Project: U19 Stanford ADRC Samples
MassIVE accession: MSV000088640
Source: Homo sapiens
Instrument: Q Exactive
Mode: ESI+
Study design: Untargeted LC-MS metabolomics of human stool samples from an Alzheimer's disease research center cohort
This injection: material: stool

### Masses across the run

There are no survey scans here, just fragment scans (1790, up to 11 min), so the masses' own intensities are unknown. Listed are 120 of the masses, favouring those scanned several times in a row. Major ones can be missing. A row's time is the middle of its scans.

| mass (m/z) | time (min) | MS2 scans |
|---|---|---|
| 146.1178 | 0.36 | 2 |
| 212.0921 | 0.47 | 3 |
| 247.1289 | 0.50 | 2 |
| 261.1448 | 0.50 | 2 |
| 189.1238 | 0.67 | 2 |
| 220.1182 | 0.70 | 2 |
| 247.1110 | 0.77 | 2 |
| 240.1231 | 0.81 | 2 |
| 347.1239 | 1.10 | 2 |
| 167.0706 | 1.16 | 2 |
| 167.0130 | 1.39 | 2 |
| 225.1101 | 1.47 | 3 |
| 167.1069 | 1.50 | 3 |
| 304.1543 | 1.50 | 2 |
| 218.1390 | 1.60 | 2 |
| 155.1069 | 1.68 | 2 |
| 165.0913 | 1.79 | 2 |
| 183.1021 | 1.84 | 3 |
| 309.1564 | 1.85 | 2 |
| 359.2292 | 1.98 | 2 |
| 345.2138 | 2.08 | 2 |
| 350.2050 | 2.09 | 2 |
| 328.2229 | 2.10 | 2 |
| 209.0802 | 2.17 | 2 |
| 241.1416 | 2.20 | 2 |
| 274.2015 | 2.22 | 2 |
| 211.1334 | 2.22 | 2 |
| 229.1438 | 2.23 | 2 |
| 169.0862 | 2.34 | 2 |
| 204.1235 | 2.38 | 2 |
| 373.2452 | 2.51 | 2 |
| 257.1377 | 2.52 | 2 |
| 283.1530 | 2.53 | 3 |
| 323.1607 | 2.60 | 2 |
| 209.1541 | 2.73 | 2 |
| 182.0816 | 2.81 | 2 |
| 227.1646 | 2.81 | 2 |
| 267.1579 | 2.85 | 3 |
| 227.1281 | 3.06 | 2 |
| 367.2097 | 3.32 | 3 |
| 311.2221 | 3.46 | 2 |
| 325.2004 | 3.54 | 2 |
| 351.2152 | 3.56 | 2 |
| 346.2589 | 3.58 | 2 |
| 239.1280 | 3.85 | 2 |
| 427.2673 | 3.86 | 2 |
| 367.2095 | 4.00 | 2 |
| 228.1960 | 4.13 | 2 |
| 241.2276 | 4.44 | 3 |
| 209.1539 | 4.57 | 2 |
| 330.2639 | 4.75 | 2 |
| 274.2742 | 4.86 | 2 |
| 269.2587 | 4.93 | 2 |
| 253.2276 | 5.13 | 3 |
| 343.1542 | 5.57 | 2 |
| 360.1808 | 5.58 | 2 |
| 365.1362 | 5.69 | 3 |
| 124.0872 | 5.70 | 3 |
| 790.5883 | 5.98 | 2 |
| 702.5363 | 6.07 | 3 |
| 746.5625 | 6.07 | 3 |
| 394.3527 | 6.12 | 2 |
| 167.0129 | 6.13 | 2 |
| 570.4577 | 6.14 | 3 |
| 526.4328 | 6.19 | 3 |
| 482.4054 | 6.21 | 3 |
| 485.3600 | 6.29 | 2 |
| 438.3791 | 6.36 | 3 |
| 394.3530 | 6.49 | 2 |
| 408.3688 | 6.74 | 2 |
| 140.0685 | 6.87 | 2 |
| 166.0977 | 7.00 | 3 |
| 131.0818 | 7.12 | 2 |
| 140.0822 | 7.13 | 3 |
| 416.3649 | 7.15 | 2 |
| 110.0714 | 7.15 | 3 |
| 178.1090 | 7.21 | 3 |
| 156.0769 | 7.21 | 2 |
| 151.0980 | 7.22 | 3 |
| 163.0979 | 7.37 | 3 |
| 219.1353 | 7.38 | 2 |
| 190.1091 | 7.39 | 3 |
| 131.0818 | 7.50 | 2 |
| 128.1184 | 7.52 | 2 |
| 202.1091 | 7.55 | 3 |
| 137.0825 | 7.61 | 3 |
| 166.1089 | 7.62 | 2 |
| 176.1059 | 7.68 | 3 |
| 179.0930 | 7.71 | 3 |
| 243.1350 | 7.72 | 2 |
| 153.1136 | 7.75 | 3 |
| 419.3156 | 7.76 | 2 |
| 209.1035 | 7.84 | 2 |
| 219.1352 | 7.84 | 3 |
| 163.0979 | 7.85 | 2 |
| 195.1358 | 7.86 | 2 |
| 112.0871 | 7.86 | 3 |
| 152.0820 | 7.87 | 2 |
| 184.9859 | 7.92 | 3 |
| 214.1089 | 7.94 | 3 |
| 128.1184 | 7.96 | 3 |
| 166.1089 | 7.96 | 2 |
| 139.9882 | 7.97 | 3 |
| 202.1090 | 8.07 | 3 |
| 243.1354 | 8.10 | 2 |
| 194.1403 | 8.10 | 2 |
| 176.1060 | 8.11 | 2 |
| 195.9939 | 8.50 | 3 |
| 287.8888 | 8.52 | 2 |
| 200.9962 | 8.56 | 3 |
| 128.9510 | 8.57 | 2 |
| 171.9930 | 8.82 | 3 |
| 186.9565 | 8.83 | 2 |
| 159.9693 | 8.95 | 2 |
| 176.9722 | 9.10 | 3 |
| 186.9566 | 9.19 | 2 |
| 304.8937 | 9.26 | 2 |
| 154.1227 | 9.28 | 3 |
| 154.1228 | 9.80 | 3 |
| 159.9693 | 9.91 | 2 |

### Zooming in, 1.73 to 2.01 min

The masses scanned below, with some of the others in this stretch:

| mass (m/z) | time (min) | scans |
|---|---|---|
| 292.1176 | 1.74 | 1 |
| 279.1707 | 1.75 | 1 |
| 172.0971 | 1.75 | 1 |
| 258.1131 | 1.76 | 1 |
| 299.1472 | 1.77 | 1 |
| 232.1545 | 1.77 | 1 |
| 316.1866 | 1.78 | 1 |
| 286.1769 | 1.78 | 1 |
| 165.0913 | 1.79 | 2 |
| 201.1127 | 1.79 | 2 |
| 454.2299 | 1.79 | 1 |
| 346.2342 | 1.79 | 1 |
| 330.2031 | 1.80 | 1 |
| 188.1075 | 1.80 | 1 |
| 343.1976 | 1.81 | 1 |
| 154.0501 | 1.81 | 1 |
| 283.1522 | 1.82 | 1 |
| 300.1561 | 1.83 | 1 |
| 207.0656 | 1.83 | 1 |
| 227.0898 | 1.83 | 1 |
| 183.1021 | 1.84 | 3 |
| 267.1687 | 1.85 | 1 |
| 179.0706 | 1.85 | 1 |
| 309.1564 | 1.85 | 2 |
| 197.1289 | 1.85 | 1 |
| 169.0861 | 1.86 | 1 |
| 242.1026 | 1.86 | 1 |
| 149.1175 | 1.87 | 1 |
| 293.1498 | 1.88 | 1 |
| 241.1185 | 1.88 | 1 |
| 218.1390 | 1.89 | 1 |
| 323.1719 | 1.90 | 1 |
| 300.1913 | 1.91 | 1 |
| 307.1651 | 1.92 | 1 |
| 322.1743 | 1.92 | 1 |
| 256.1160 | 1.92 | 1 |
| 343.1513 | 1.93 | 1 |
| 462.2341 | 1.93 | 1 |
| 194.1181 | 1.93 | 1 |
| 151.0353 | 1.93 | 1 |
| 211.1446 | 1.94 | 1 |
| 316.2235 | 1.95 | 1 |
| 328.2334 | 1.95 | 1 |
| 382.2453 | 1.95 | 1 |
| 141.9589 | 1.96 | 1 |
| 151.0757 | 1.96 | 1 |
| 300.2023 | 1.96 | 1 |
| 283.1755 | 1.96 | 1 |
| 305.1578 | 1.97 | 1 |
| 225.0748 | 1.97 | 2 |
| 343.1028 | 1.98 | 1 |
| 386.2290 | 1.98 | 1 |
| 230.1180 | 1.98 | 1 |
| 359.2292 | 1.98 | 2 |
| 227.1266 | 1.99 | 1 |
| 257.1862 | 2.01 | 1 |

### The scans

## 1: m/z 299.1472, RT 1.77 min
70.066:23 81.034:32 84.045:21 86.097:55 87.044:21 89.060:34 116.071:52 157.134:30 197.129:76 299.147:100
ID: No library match. Formula: undetermined. Low-mass fragments fit 157.134 C8H17N2O+, 116.071 C5H10NO2+, 89.060 C4H9O2+, 87.044 C4H7O2+, 86.097 C5H12N+, 84.045 C4H6NO+, 81.034 C5H5O+, 70.066 C4H8N+. Often a marker: 89.060 (polyethylene glycol unit), 86.097 (leucine or isoleucine immonium), 84.045 (glutamate or glutamine fragment); isomers are possible.

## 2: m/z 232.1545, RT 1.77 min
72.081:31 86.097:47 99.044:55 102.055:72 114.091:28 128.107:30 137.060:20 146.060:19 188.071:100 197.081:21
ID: Tentative composition C11H22NO4+.
Fragment ions: 137.060: C8H9O2+; 128.107: C7H14NO+; 114.091: C6H12NO+; 102.055: C4H8NO2+; 99.044: C5H7O2+; 86.097: C5H12N+; 72.081: C4H10N+

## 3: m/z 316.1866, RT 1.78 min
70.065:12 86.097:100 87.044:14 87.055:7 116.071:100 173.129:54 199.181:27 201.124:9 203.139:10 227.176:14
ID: Likely formula C14H25N3O5 ([M+H]+, ion C14H26N3O5+).
Fragment ions: 227.176: C12H23N2O2+ loss of C2H3NO3; 203.139: C9H19N2O3+; 201.124: C9H17N2O3+; 199.181: C11H23N2O+; 173.129: C8H17N2O2+; 116.071: C5H10NO2+; 87.055: C3H7N2O+; 87.044: C4H7O2+; 86.097: C5H12N+; 70.065: C4H8N+
Candidates for C14H25N3O5 [M+H]+, with the chance of each: 0.17 Ser-Ile-Pro, CCC(C)C(NC(=O)C(N)CO)C(=O)N1CCCC1C(=O)O; 0.05 Ser-Leu-Pro, CC(C)CC(NC(=O)C(N)CO)C(=O)N1CCCC1C(=O)O; 0.05 Ile-Ser-Pro, CCC(C)C(N)C(=O)NC(CO)C(=O)N1CCCC1C(=O)O; 0.73 other

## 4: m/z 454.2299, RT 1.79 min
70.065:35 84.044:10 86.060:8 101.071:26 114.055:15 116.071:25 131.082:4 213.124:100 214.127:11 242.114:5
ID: The ion is C20H32N5O7+. Likely class: Polypeptides.
Fragment ions: 242.114: C10H16N3O4+; 213.124: C10H17N2O3+; 131.082: C5H11N2O2+; 116.071: C5H10NO2+; 114.055: C5H8NO2+; 101.071: C4H9N2O+; 86.060: C4H8NO+; 84.044: C4H6NO+; 70.065: C4H8N+

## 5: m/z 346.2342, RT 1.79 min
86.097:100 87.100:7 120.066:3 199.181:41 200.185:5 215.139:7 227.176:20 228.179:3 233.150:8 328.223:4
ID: [M+H]+ of C16H31N3O5; a weak lead is Leu-Leu-Thr, CC(C)CC(N)C(=O)NC(CC(C)C)C(=O)NC(C(=O)O)C(C)O or something close to it.
Fragment ions: 233.150: C10H21N2O4+; 227.176: C12H23N2O2+; 215.139: C10H19N2O3+; 199.181: C11H23N2O+; 86.097: C5H12N+

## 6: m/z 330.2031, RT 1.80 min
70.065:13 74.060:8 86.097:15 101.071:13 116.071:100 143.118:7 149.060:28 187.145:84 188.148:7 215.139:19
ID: Likely formula C15H27N3O5 ([M+H]+, ion C15H28N3O5+). Likely class: Carboxylic acids and derivatives.
Fragment ions: 215.139: C10H19N2O3+; 187.145: C9H19N2O2+; 149.060: C9H9O2+; 143.118: C7H15N2O+; 116.071: C5H10NO2+; 101.071: C4H9N2O+; 86.097: C5H12N+; 74.060: C3H8NO+; 70.065: C4H8N+
Candidates for C15H27N3O5 [M+H]+, with the chance of each: 0.17 Thr-Ile-Pro, CCC(C)C(NC(=O)C(N)C(C)O)C(=O)N1CCCC1C(=O)O; 0.09 Thr-Leu-Pro, CC(C)CC(NC(=O)C(N)C(C)O)C(=O)N1CCCC1C(=O)O; 0.74 other

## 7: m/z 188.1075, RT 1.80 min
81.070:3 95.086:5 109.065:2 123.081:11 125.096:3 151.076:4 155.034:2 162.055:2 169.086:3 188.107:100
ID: Tentative composition C12H14NO+. Another ion of the same compound would help confirm this.
Fragment ions: 188.107: C12H14NO+ (precursor); 123.081: C8H11O+ loss of C4H3N; 109.065: C7H9O+ loss of C5H5N; 95.086: C7H11+ loss of C5H3NO; 81.070: C6H9+

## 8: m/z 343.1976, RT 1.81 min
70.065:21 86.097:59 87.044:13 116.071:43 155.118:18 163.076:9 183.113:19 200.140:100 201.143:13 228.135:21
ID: Likely formula C15H26N4O5 ([M+H]+, ion C15H27N4O5+). Likely class: Carboxylic acids and derivatives.
Fragment ions: 228.135: C10H18N3O3+; 200.140: C9H18N3O2+; 183.113: C9H15N2O2+; 163.076: C10H11O2+; 155.118: C8H15N2O+; 116.071: C5H10NO2+; 87.044: C4H7O2+; 86.097: C5H12N+; 70.065: C4H8N+
Candidates for C15H26N4O5 [M+H]+, with the chance of each: 0.27 Asn-Ile-Pro, CCC(C)C(NC(=O)C(N)CC(N)=O)C(=O)N1CCCC1C(=O)O; 0.09 Asn-Leu-Pro, CC(C)CC(NC(=O)C(N)CC(N)=O)C(=O)N1CCCC1C(=O)O; 0.64 other

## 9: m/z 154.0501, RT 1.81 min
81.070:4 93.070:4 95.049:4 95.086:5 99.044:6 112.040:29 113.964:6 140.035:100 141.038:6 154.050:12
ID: Likely formula C7H7NO3 ([M+H]+, ion C7H8NO3+).
Fragment ions: 154.050: C7H8NO3+ (precursor); 140.035: C6H6NO3+ loss of CH2; 112.040: C5H6NO2+ loss of C2H2O; 99.044: C5H7O2+ loss of C2HNO

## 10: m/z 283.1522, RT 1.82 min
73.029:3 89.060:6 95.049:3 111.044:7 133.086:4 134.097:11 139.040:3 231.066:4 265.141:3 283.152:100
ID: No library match. Formula: undetermined. Losses from the precursor: H2O to 265.141. Low-mass fragments fit 134.097 C9H12N+, 133.086 C6H13O3+, 95.049 C6H7O+, 89.060 C4H9O2+, 73.029 C3H5O2+. Often a marker: 133.086 (polyethylene glycol unit), 89.060 (polyethylene glycol unit); isomers are possible.

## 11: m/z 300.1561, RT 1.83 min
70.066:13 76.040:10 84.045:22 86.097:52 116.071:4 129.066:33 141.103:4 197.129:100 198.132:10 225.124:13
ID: Likely formula C13H21N3O5 ([M+H]+, ion C13H22N3O5+).
Fragment ions: 225.124: C11H17N2O3+ loss of C2H5NO2; 197.129: C10H17N2O2+; 141.103: C7H13N2O+; 129.066: C5H9N2O2+; 116.071: C5H10NO2+; 86.097: C5H12N+; 84.045: C4H6NO+; 76.040: C2H6NO2+; 70.066: C4H8N+

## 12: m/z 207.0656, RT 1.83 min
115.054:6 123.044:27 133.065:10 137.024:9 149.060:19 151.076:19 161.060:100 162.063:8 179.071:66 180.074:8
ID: The ion is C11H11O4+.
Fragment ions: 179.071: C10H11O3+ loss of CO; 161.060: C10H9O2+ loss of CH2O2; 151.076: C9H11O2+ loss of C2O2; 149.060: C9H9O2+ loss of C2H2O2; 137.024: C7H5O3+ loss of C4H6O; 133.065: C9H9O+ loss of C2H2O3; 123.044: C7H7O2+ loss of C4H4O2; 115.054: C9H7+ loss of C2H4O4

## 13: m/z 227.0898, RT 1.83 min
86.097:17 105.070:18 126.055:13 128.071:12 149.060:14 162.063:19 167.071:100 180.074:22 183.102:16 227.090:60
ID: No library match. Formula: undetermined. Low-mass fragments fit 105.070 C8H9+.

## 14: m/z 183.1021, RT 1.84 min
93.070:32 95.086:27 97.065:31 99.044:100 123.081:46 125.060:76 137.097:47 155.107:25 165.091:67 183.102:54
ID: The ion is C10H15O3+.
Fragment ions: 183.102: C10H15O3+ (precursor); 165.091: C10H13O2+ loss of H2O; 155.107: C9H15O2+ loss of CO; 137.097: C9H13O+ loss of CH2O2; 125.060: C7H9O2+ loss of C3H6O; 123.081: C8H11O+ loss of C2H4O2; 99.044: C5H7O2+ loss of C5H8O; 97.065: C6H9O+ loss of C4H6O2; 95.086: C7H11+ loss of C3H4O3; 93.070: C7H9+ loss of C3H6O3

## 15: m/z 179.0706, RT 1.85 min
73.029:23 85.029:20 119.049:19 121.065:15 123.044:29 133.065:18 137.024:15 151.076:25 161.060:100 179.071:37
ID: The ion is C10H11O3+.
Fragment ions: 179.071: C10H11O3+ (precursor); 161.060: C10H9O2+ loss of H2O; 151.076: C9H11O2+ loss of CO; 137.024: C7H5O3+ loss of C3H6; 133.065: C9H9O+ loss of CH2O2; 123.044: C7H7O2+ loss of C3H4O; 121.065: C8H9O+ loss of C2H2O2; 119.049: C8H7O+ loss of C2H4O2; 85.029: C4H5O2+ loss of C6H6O; 73.029: C3H5O2+

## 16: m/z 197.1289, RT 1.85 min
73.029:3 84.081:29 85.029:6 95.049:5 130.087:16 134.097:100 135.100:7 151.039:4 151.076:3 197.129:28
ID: The ion is C10H17N2O2+. Likely class: Carboxylic acids and derivatives.
Fragment ions: 197.129: C10H17N2O2+ (precursor); 134.097: C9H12N+ loss of CH5NO2; 130.087: C6H12NO2+ loss of C4H5N; 95.049: C6H7O+; 85.029: C4H5O2+; 84.081: C5H10N+

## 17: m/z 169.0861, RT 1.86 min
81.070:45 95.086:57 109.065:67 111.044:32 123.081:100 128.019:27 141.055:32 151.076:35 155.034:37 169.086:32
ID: The ion is C9H13O3+.
Fragment ions: 169.086: C9H13O3+ (precursor); 151.076: C9H11O2+ loss of H2O; 141.055: C7H9O3+ loss of C2H4; 123.081: C8H11O+ loss of CH2O2; 111.044: C6H7O2+ loss of C3H6O; 109.065: C7H9O+ loss of C2H4O2; 95.086: C7H11+ loss of C2H2O3; 81.070: C6H9+ loss of C3H4O3

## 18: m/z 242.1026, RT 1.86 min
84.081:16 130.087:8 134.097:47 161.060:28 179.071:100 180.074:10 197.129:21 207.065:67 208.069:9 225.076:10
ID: The ion is C11H16NO5+.
Fragment ions: 225.076: C11H13O5+ loss of NH3; 207.065: C11H11O4+ loss of H2O + NH3; 179.071: C10H11O3+ loss of CH5NO2; 161.060: C10H9O2+

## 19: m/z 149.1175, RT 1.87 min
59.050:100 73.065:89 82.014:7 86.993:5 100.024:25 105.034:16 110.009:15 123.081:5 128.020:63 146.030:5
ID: Likely formula C7H16O3 ([M+H]+, ion C7H17O3+). Likely class: Organooxygen compounds.
Fragment ions: 73.065: C4H9O+ loss of C3H8O2; 59.050: C3H7O+ loss of C4H10O2

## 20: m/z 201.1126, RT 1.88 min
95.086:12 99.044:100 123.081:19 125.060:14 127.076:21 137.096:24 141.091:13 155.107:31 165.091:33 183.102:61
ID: Likely formula C10H16O4 ([M+H]+, ion C10H17O4+).
Fragment ions: 183.102: C10H15O3+ loss of H2O; 165.091: C10H13O2+ loss of 2 H2O; 155.107: C9H15O2+ loss of CH2O2; 141.091: C8H13O2+ loss of C2H4O2; 137.096: C9H13O+ loss of CH2O2 + H2O; 127.076: C7H11O2+ loss of C3H6O2; 125.060: C7H9O2+ loss of C3H8O2; 123.081: C8H11O+ loss of C2H6O3; 99.044: C5H7O2+; 95.086: C7H11+
Candidates for C10H16O4 [M+H]+, with the chance of each: 0.31 6,9-dioxo-decanoic acid, CC(=O)CCC(=O)CCCCC(=O)O; 0.69 other

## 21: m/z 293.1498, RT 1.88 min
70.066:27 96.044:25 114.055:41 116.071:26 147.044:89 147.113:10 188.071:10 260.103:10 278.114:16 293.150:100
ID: Likely formula C15H20N2O4 ([M+H]+, ion C15H21N2O4+).
Fragment ions: 293.150: C15H21N2O4+ (precursor); 188.071: C11H10NO2+; 147.113: C6H15N2O2+; 147.044: C9H7O2+; 116.071: C5H10NO2+; 114.055: C5H8NO2+; 96.044: C5H6NO+; 70.066: C4H8N+
Candidates for C15H20N2O4 [M+H]+, with the chance of each: 0.09 NC(CCCCNC(=O)C=Cc1ccc(O)cc1)C(=O)O (in silico); 0.03 NCCCCC(NC(=O)C=Cc1ccc(O)cc1)C(=O)O (in silico); 0.88 other

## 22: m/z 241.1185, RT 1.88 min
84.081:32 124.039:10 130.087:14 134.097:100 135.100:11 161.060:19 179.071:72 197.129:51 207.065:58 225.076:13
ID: Tentative composition C11H17N2O4+.
Fragment ions: 197.129: C10H17N2O2+ loss of CO2; 179.071: C10H11O3+ loss of CH6N2O; 161.060: C10H9O2+; 134.097: C9H12N+; 130.087: C6H12NO2+; 124.039: C6H6NO2+; 84.081: C5H10N+

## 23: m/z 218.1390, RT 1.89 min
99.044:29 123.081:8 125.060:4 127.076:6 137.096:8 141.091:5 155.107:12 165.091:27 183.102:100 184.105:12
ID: Likely formula C10H16O4 ([M+NH4]+, ion C10H20NO4+).
Fragment ions: 183.102: C10H15O3+ loss of H2O + NH3; 165.091: C10H13O2+ loss of 2 H2O + NH3; 155.107: C9H15O2+ loss of CH5NO2; 141.091: C8H13O2+ loss of C2H7NO2; 137.096: C9H13O+; 127.076: C7H11O2+ loss of C3H9NO2; 125.060: C7H9O2+; 123.081: C8H11O+; 99.044: C5H7O2+
Candidates for C10H16O4 [M+NH4]+, with the chance of each: 0.18 6,9-dioxo-decanoic acid, CC(=O)CCC(=O)CCCCC(=O)O; 0.82 other

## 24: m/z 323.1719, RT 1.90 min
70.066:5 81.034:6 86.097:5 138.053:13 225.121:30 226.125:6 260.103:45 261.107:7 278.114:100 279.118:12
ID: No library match. Candidate ion formulas, none certain: C15H23N4O4+, score 0.13. Losses from the precursor: C2H7N to 278.114. Low-mass fragments fit 86.097 C5H12N+, 81.034 C5H5O+, 70.066 C4H8N+.

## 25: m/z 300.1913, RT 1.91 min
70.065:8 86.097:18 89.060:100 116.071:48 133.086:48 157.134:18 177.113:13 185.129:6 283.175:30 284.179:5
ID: Tentative composition C14H26N3O4+.
Fragment ions: 185.129: C9H17N2O2+; 157.134: C8H17N2O+; 116.071: C5H10NO2+; 86.097: C5H12N+; 70.065: C4H8N+

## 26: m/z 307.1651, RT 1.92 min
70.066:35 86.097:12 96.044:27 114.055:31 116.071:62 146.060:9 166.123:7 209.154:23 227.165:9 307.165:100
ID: Tentative composition C16H23N2O4+.
Fragment ions: 307.165: C16H23N2O4+ (precursor); 209.154: C13H21O2+ loss of C3H2N2O2; 166.123: C10H16NO+; 146.060: C9H8NO+; 116.071: C5H10NO2+; 114.055: C5H8NO2+; 96.044: C5H6NO+; 86.097: C5H12N+; 70.066: C4H8N+

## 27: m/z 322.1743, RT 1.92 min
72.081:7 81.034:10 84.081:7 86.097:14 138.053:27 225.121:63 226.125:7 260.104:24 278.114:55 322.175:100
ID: Likely formula C14H25N3O4 ([M+Na]+, ion C14H25N3NaO4+).
Fragment ions: 322.175: C14H25N3NaO4+ (precursor); 225.121: C9H18N2NaO3+ loss of C5H7NO; 138.053: C5H9NNaO2+; 86.097: C5H12N+; 84.081: C5H10N+; 81.034: C5H5O+; 72.081: C4H10N+

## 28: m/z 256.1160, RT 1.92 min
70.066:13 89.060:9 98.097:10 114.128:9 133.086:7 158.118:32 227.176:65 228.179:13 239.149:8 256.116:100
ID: Tentative composition C10H19NNaO5+. A better scan would help confirm this.

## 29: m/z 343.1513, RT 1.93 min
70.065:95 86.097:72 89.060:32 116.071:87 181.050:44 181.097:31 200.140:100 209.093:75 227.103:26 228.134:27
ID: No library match. Formula: undetermined. Low-mass fragments fit 116.071 C5H10NO2+, 89.060 C4H9O2+, 86.097 C5H12N+, 70.065 C4H8N+. Often a marker: 89.060 (polyethylene glycol unit), 86.097 (leucine or isoleucine immonium), 70.065 (proline immonium); isomers are possible.

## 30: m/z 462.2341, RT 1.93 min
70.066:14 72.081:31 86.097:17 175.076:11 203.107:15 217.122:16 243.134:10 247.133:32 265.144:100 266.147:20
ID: The ion is C21H36NO10+. Likely class: Prenol lipids.
Fragment ions: 265.144: C15H21O4+; 247.133: C15H19O3+; 217.122: C14H17O2+; 203.107: C13H15O2+; 175.076: C11H11O2+

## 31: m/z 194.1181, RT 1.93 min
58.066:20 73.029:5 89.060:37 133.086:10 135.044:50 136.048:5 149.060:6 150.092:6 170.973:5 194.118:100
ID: The ion is C11H16NO2+.
Fragment ions: 194.118: C11H16NO2+ (precursor); 150.092: C9H12NO+ loss of C2H4O; 149.060: C9H9O2+ loss of C2H7N; 135.044: C8H7O2+ loss of C3H9N; 73.029: C3H5O2+; 58.066: C3H8N+
Candidates, with the chance of each: 0.22 (3-carboxyphenyl)methyl-trimethylazanium, C[N+](C)(C)Cc1cccc(C(=O)O)c1 as [M]+; 0.17 (4-carboxyphenyl)methyl-trimethylazanium, C[N+](C)(C)Cc1ccc(C(=O)O)cc1 as [M]+; 0.11 1,3-Benzodioxolylbutanamine, CCC(N)Cc1ccc2c(c1)OCO2 as [M+H]+; 0.03 C[N+](C)(C)CC(=O)c1ccc(O)cc1 as [M]+ (in silico); 0.47 other

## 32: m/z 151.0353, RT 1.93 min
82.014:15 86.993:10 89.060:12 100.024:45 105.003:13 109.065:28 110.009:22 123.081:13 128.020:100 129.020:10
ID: Probably not a sample metabolite as such: magnesium adduct ion, MgC5H7N2O2+.

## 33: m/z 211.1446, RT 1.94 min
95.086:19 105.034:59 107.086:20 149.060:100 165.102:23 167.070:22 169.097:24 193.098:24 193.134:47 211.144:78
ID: Tentative composition C11H19N2O2+.
Fragment ions: 211.144: C11H19N2O2+ (precursor); 193.134: C11H17N2O+ loss of H2O; 169.097: C8H13N2O2+ loss of C3H6; 165.102: C9H13N2O+ loss of C2H6O; 107.086: C8H11+; 105.034: C7H5O+; 95.086: C7H11+

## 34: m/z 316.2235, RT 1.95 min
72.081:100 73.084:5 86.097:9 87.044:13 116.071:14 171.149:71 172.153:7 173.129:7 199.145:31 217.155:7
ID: Likely CC(C)C(N)C(=O)NC(C(=O)NC(C(=O)O)C(C)C)C(C)C or a close isomer (C15H29N3O4, [M+H]+).
Fragment ions: 217.155: C10H21N2O3+ loss of C5H9NO; 199.145: C10H19N2O2+; 173.129: C8H17N2O2+; 171.149: C9H19N2O+; 116.071: C5H10NO2+; 87.044: C4H7O2+; 86.097: C5H12N+; 72.081: C4H10N+

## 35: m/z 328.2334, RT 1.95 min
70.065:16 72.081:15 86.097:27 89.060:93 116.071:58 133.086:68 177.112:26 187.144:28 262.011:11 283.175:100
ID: Tentative composition C14H34NO7+.
Fragment ions: 283.175: C12H27O7+ loss of C2H7N; 177.112: C8H17O4+; 133.086: C6H13O3+; 89.060: C4H9O2+

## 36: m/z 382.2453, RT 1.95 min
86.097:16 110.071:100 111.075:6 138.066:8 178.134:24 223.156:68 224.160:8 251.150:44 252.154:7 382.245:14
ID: Likely formula C18H31N5O4 ([M+H]+, ion C18H32N5O4+).
Fragment ions: 382.245: C18H32N5O4+ (precursor); 251.150: C12H19N4O2+; 223.156: C11H19N4O+; 178.134: C10H16N3+; 138.066: C6H8N3O+; 110.071: C5H8N3+; 86.097: C5H12N+
Candidates for C18H31N5O4 [M+H]+, with the chance of each: 0.16 CC(C)CC(NC(=O)C(CC(C)C)NC(=O)C(N)Cc1cnc[nH]1)C(=O)O; 0.08 CCC(C)C(NC(=O)C(CC(C)C)NC(=O)C(N)Cc1cnc[nH]1)C(=O)O; 0.08 CCC(C)C(NC(=O)C(NC(=O)C(N)Cc1cnc[nH]1)C(C)CC)C(=O)O; 0.06 CCC(C)C(NC(=O)C(N)Cc1cnc[nH]1)C(=O)NC(CC(C)C)C(=O)O; 0.62 other

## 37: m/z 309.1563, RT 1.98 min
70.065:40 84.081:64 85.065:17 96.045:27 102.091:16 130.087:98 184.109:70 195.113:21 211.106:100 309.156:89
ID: Tentative composition C14H21N4O4+. A better scan would help confirm this.
Fragment ions: 309.156: C14H21N4O4+ (precursor); 195.113: C10H15N2O2+; 184.109: C8H14N3O2+; 130.087: C6H12NO2+; 102.091: C5H12NO+; 96.045: C5H6NO+; 85.065: C5H9O+; 84.081: C5H10N+; 70.065: C4H8N+
Candidates for C14H20N4O4 [M+H]+, with the chance of each: 0.16 O=C1NCC(=O)N2CCCC2C(=O)NCC(=O)N2CCCC12; 0.05 O=C1CNC(=O)C2CCCN2C(=O)C2CCCN2C(=O)CN1 (in silico); 0.79 other

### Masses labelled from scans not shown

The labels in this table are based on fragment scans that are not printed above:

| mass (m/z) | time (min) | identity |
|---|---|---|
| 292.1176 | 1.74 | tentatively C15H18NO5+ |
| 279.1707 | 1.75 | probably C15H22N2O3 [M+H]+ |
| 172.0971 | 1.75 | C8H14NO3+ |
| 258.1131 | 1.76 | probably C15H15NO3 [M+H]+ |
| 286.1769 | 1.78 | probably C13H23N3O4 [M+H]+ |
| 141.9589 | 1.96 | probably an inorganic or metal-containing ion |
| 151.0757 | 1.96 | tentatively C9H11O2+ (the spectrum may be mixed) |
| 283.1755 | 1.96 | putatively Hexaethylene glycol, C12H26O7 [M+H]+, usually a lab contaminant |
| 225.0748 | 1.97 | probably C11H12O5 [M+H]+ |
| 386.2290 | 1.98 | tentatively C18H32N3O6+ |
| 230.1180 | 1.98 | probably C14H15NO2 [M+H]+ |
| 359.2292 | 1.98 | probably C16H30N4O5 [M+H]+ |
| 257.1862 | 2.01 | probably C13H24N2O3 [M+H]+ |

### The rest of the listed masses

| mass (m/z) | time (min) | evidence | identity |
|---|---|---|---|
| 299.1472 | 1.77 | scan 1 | unassigned |
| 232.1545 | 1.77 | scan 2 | tentatively C11H22NO4+ |
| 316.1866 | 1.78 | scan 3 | probably C14H25N3O5 [M+H]+ |
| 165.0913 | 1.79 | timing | probably [M+H-2H2O]+ of the molecule that gives 201.1127 (C10H16O4) |
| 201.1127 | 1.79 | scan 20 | probably C10H16O4 [M+H]+ |
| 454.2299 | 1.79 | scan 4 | C20H32N5O7+ |
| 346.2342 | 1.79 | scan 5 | tentatively Leu-Leu-Thr or an isomer, C16H31N3O5 [M+H]+ |
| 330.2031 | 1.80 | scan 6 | probably C15H27N3O5 [M+H]+ |
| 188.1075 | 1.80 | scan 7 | tentatively C12H14NO+ |
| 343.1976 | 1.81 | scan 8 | probably C15H26N4O5 [M+H]+ |
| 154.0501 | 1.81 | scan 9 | probably C7H7NO3 [M+H]+ |
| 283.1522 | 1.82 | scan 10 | unassigned |
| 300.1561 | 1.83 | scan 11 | probably C13H21N3O5 [M+H]+ |
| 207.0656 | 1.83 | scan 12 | C11H11O4+ |
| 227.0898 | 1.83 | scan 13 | unassigned |
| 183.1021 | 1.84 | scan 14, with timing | probably [M+H-H2O]+ of the molecule that gives 201.1127 (C10H16O4) |
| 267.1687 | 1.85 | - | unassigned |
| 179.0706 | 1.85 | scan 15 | C10H11O3+ |
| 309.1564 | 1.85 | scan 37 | tentatively C14H21N4O4+ |
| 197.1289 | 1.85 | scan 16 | C10H17N2O2+ |
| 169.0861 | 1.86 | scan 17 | C9H13O3+ |
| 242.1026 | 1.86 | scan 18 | C11H16NO5+ |
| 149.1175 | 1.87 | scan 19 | probably C7H16O3 [M+H]+ |
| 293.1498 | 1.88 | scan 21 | probably C15H20N2O4 [M+H]+ |
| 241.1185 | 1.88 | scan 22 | tentatively C11H17N2O4+ |
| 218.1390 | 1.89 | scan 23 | probably C10H16O4 [M+NH4]+ |
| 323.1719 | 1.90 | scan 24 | unassigned |
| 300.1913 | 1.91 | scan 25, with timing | probably [M+H]+ of the molecule that gives 322.1743 (C14H25N3O4) |
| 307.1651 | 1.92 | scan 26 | tentatively C16H23N2O4+ |
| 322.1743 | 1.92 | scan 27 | probably C14H25N3O4 [M+Na]+ |
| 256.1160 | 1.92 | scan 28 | tentatively C10H19NNaO5+ |
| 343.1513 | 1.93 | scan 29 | unassigned |
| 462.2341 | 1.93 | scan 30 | C21H36NO10+ |
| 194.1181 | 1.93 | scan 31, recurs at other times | C11H16NO2+ (perhaps background, or a peak's tail) |
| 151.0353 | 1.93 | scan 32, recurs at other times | probably a magnesium adduct ion (perhaps background, or a peak's tail) |
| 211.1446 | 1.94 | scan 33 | tentatively C11H19N2O2+ |
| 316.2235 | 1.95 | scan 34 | likely CC(C)C(N)C(=O)NC(C(=O)NC(C(=O)O)C(C)C)C(C)C or an isomer, C15H29N3O4 [M+H]+ |
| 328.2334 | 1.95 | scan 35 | tentatively C14H34NO7+ |
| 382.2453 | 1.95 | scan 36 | probably C18H31N5O4 [M+H]+ |
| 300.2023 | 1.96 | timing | probably [M+NH4]+ of the molecule that gives 283.1755 (putatively Hexaethylene glycol), usually a lab contaminant |
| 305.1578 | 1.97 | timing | probably [M+Na]+ of the molecule that gives 283.1755 (putatively Hexaethylene glycol), usually a lab contaminant |
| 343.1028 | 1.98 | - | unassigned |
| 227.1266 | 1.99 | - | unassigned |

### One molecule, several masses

- At 1.79 min, 3 masses probably come from one molecule, C10H16O4: 201.1127 [M+H]+, 183.1021 [M+H-H2O]+ and 165.0913 [M+H-2H2O]+.
- At 1.92 min, 2 masses probably come from one molecule, C14H25N3O4: 322.1743 [M+Na]+ and 300.1913 [M+H]+.
- At 1.96 min, 3 masses probably come from one molecule, putatively Hexaethylene glycol (C12H26O7), usually a lab contaminant: 283.1755 [M+H]+, 305.1578 [M+Na]+ and 300.2023 [M+NH4]+.